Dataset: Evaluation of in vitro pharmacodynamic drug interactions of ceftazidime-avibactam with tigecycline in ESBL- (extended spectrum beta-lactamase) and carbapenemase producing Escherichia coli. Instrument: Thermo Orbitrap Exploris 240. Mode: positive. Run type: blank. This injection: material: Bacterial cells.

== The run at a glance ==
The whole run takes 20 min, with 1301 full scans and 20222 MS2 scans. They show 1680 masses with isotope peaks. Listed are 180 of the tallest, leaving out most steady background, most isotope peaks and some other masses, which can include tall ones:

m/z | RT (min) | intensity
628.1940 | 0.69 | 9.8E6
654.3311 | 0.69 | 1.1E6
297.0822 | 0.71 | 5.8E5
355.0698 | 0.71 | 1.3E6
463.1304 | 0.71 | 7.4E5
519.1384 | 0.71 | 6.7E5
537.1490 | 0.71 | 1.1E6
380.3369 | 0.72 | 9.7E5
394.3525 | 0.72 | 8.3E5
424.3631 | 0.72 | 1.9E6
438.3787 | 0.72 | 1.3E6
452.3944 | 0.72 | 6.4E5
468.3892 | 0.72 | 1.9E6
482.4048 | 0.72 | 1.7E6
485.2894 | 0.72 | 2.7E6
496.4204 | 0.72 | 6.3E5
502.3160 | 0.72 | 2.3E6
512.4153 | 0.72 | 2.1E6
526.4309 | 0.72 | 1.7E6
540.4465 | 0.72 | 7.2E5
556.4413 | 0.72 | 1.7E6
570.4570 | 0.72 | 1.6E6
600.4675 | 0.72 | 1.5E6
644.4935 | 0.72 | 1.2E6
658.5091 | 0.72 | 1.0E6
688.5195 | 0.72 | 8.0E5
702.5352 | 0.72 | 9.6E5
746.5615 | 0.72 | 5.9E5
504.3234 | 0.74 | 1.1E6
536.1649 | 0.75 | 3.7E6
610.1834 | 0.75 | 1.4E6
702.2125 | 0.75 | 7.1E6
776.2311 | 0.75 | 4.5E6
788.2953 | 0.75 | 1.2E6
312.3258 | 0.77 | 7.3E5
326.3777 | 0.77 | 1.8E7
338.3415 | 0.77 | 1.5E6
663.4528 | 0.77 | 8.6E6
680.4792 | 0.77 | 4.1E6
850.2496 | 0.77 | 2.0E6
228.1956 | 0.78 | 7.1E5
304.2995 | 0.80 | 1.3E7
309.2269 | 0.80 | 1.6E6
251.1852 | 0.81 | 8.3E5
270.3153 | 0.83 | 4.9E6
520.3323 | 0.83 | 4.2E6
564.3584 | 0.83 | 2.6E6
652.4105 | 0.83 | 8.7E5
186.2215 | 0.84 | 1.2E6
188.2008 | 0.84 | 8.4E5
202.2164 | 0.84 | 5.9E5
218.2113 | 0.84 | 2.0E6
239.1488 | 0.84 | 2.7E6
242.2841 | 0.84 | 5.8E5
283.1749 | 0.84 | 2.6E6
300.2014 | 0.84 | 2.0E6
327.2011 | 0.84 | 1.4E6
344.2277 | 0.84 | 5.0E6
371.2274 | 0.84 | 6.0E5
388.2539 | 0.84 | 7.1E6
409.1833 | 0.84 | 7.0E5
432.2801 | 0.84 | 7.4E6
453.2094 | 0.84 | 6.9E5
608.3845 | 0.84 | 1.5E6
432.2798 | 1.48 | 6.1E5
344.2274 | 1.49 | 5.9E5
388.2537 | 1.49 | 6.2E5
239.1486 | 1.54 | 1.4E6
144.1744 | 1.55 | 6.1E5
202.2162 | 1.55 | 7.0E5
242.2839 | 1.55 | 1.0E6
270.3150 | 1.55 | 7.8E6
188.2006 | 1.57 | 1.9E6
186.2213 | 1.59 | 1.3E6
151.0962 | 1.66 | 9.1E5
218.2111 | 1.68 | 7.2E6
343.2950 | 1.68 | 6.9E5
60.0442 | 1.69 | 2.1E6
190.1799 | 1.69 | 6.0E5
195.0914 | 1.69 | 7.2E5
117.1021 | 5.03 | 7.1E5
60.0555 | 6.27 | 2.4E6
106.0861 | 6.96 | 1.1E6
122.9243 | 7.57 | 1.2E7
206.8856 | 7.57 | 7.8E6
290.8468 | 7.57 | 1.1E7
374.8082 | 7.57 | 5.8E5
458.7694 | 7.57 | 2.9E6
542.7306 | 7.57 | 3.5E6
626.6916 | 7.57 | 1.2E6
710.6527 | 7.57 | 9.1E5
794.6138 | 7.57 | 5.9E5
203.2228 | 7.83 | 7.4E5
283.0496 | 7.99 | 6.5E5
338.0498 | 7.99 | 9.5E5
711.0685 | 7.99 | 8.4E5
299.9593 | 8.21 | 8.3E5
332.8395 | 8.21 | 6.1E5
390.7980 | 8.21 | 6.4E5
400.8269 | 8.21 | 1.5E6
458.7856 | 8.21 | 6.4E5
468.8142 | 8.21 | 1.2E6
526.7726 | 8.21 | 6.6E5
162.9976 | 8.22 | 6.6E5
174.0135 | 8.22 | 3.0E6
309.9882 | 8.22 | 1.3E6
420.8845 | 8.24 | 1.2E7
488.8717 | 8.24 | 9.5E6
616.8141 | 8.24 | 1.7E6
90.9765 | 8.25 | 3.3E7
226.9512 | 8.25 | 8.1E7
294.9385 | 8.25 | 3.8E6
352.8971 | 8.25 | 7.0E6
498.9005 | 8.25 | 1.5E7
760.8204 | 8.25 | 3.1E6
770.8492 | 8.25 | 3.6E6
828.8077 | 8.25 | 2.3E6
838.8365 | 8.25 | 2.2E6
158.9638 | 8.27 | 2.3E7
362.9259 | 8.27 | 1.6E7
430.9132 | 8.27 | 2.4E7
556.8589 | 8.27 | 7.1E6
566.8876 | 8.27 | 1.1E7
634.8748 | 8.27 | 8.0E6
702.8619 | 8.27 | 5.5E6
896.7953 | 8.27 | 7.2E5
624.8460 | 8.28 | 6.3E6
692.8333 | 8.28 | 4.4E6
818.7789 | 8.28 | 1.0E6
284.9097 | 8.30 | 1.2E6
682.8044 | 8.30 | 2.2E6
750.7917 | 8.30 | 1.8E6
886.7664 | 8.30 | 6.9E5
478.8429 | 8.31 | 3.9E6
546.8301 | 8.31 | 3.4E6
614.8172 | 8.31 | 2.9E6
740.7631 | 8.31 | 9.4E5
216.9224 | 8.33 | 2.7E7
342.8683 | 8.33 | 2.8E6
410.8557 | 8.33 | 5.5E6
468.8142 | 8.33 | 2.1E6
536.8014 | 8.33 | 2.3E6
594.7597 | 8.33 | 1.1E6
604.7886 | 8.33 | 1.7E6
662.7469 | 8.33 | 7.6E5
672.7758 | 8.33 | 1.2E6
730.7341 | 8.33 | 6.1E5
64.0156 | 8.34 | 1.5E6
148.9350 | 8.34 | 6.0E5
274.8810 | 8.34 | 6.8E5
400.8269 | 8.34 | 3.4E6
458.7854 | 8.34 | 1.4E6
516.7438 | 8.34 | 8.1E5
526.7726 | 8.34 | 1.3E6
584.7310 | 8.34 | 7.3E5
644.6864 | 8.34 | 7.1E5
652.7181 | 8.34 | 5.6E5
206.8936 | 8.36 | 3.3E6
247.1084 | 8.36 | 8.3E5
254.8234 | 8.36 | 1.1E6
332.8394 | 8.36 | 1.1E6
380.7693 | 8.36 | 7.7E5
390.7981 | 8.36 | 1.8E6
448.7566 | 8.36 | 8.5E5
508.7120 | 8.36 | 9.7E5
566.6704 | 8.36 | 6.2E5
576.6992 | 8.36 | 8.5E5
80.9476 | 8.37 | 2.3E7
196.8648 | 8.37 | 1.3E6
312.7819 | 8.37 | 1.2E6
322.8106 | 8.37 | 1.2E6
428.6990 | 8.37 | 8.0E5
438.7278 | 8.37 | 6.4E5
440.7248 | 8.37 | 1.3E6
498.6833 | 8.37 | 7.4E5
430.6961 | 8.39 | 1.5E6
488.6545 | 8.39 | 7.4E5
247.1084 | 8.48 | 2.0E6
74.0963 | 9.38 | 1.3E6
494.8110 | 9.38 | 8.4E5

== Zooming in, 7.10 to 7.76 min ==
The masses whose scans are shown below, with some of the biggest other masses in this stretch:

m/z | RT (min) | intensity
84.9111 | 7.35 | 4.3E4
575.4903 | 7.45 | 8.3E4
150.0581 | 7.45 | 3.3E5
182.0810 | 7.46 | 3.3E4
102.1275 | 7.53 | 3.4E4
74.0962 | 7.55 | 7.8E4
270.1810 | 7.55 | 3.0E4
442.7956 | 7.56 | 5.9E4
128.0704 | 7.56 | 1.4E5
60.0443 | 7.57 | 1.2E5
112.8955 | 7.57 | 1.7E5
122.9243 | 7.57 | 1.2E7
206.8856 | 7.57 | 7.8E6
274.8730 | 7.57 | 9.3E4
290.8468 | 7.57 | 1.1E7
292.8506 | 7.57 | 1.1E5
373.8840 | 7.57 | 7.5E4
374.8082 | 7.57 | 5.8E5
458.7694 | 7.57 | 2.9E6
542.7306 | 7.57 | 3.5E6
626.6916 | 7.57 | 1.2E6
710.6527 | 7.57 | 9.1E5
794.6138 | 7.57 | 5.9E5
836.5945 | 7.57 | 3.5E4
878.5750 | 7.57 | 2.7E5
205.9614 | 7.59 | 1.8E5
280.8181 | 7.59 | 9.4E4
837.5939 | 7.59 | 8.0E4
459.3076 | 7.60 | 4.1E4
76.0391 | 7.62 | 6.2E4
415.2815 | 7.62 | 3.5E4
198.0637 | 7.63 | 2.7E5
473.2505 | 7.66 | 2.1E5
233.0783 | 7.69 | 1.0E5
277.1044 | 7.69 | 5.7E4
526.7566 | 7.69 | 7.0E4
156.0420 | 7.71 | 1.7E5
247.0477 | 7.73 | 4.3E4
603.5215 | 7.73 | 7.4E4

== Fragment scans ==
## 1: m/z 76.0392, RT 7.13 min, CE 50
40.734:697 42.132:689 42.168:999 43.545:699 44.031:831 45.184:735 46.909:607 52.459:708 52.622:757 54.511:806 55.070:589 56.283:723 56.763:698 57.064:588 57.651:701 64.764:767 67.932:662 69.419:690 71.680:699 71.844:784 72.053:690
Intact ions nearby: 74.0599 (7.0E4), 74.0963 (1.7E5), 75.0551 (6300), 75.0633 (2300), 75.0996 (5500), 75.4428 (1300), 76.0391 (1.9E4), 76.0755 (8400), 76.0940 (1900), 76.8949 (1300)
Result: Best ion formula, uncertain: C2H6NO2+. Much of the strong signal is not assigned to this ion.

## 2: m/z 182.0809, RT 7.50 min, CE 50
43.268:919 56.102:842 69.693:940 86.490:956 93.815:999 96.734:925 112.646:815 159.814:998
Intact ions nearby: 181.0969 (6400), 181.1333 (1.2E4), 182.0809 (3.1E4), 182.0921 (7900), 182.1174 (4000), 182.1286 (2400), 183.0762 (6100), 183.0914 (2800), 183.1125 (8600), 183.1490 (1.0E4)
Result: Composition C9H12NO3+; not identified further. This scan alone may not settle the call. Much of the strong signal is not assigned to this ion.

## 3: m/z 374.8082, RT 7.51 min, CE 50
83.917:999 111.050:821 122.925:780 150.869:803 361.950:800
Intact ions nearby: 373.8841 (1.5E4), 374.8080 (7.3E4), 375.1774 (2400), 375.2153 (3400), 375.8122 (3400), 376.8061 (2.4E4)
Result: Likely inorganic or metal-containing ion. (p = 0.65)

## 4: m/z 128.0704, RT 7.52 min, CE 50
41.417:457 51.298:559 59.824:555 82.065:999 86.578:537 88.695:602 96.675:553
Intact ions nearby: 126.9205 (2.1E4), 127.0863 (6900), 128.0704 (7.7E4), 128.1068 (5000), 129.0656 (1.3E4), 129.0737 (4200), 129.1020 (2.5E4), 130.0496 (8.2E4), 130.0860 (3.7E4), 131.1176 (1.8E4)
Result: Composition C6H10NO2+; not identified further. This scan alone may not settle the call. Much of the strong signal is not assigned to this ion.

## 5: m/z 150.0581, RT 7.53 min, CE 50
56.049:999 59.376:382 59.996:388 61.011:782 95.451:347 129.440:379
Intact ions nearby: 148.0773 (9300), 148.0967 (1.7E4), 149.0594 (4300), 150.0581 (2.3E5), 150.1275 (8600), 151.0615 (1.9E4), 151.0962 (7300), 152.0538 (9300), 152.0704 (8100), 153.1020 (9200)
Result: C5H12NO2S+; most likely C5H11NO2S as [M+H]+. No structure assigned. (p = 0.73).
Peak formulas, by exact mass: 56.049 = C3H6N+ loss of C2H6O2S; 61.011 = C2H5S+ loss of C3H7NO2
Possible structures for C5H11NO2S [M+H]+ (probability): Methionine, CSCCC(N)C(=O)O: 32%; 1-aci-nitro-omega-(methylsulfanyl)alkane, CSCCCC=[N+]([O-])O: 9%; something else: 59%

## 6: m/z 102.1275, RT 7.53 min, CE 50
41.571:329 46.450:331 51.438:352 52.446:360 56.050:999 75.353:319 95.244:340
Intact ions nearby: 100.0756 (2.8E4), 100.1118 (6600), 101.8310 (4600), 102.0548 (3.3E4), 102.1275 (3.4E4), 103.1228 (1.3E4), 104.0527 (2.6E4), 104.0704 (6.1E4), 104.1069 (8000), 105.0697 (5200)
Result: Composition C6H16N+; not identified further. This scan alone may not settle the call. Much of the strong signal is not assigned to this ion. The spectrum may be mixed.

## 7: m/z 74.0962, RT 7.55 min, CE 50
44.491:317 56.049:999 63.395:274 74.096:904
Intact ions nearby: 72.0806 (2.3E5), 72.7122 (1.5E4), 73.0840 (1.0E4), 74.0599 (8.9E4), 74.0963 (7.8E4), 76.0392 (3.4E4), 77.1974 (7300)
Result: Composition C4H12N+; not identified further. This scan alone may not settle the call. The spectrum may be mixed.

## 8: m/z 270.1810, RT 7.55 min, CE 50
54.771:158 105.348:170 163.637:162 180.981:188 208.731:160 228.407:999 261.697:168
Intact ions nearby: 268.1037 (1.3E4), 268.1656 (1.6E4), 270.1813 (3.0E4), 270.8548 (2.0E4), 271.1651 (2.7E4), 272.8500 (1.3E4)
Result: Composition C13H24N3O3+; not identified further. This scan alone may not settle the call. Much of the strong signal is not assigned to this ion.

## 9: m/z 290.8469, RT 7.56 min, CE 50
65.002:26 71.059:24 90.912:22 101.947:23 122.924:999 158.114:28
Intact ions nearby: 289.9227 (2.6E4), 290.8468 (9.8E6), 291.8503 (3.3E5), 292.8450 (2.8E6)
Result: Likely inorganic or metal-containing ion. (p = 0.65)

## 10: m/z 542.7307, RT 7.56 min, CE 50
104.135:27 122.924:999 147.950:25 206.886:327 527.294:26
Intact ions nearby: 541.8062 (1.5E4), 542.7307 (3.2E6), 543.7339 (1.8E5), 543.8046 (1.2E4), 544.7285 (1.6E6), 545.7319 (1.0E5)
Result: Likely inorganic or metal-containing ion. (p = 0.65)

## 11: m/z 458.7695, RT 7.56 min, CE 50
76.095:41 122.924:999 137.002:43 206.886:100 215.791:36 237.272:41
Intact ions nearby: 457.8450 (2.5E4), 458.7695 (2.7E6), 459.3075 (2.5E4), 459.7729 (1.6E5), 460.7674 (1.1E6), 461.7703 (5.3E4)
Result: Likely inorganic or metal-containing ion. (p = 0.65)

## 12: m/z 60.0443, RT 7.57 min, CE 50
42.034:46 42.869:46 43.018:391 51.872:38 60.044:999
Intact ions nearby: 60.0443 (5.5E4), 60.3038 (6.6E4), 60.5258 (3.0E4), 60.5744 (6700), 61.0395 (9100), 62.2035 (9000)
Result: [M+H]+ of C2H5NO, probably Acetamide, CC(N)=O. (p = 0.81) Class: Carboximidic acids and derivatives. The spectrum may be mixed.
Peak formulas, by exact mass: 42.034 = C2H4N+ loss of H2O; 43.018 = C2H3O+ loss of NH3; 60.044 = precursor
Possible structures for C2H5NO [M+H]+ (probability): Acetamide, CC(N)=O: 81%; something else: 19%

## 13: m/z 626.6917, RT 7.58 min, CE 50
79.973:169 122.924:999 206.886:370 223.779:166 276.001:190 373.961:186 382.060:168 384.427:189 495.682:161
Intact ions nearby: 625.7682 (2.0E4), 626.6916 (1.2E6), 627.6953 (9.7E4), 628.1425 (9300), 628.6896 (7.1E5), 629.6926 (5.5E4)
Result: Likely inorganic or metal-containing ion. (p = 0.65)

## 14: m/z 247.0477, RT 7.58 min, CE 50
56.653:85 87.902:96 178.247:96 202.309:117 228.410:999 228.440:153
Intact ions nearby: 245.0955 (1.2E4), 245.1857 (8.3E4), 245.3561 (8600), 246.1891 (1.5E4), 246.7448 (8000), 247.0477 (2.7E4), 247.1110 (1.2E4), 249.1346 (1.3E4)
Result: Best ion formula, uncertain: C10H12KN2O3+. Another ion of the same compound would help confirm this. Much of the strong signal is not assigned to this ion.

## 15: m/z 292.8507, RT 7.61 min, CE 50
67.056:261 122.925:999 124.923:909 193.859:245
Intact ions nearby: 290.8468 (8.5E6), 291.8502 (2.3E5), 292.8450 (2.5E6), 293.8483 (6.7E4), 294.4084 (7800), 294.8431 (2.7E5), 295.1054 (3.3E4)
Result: Likely inorganic or metal-containing ion. (p = 0.65) The spectrum may be mixed.

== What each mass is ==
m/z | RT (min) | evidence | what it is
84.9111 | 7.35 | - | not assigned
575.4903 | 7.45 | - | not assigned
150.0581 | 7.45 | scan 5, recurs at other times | probably C5H11NO2S [M+H]+ (perhaps background, or a peak's tail)
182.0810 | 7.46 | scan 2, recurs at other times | probably C9H12NO3+ (the spectrum may be mixed) (perhaps background, or a peak's tail)
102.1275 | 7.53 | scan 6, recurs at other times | probably C6H16N+ (the spectrum may be mixed) (perhaps background, or a peak's tail)
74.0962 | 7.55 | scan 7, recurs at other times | probably C4H12N+ (the spectrum may be mixed) (perhaps background, or a peak's tail)
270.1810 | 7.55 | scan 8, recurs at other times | probably C13H24N3O3+ (the spectrum may be mixed) (perhaps background, or a peak's tail)
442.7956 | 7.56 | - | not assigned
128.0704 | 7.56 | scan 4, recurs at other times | probably C6H10NO2+ (the spectrum may be mixed) (perhaps background, or a peak's tail)
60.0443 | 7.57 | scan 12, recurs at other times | likely Acetamide, C2H5NO [M+H]+ (the spectrum may be mixed) (perhaps background, or a peak's tail)
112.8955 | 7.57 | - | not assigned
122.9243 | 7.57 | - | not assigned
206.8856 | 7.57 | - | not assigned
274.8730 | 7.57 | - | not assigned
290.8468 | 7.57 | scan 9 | probably an inorganic or metal-containing ion
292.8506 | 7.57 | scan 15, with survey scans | probably an isotope peak of 290.8468
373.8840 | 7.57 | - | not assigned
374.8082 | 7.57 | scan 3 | probably an inorganic or metal-containing ion
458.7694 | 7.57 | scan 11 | probably an inorganic or metal-containing ion
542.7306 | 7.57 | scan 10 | probably an inorganic or metal-containing ion
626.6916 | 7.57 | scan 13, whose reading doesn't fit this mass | not assigned
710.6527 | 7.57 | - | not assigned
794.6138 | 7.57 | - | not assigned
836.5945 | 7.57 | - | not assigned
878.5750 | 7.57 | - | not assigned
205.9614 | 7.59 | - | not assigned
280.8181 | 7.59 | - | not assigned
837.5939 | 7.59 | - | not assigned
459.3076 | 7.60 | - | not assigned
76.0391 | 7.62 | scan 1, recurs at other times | tentatively C2H6NO2+ (the spectrum may be mixed) (perhaps background, or a peak's tail)
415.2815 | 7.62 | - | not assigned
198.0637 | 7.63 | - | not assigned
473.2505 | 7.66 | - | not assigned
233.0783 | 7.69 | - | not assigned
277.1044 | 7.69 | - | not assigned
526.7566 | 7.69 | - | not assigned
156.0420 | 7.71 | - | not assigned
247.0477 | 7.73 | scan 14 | tentatively C10H12KN2O3+ (the spectrum may be mixed)
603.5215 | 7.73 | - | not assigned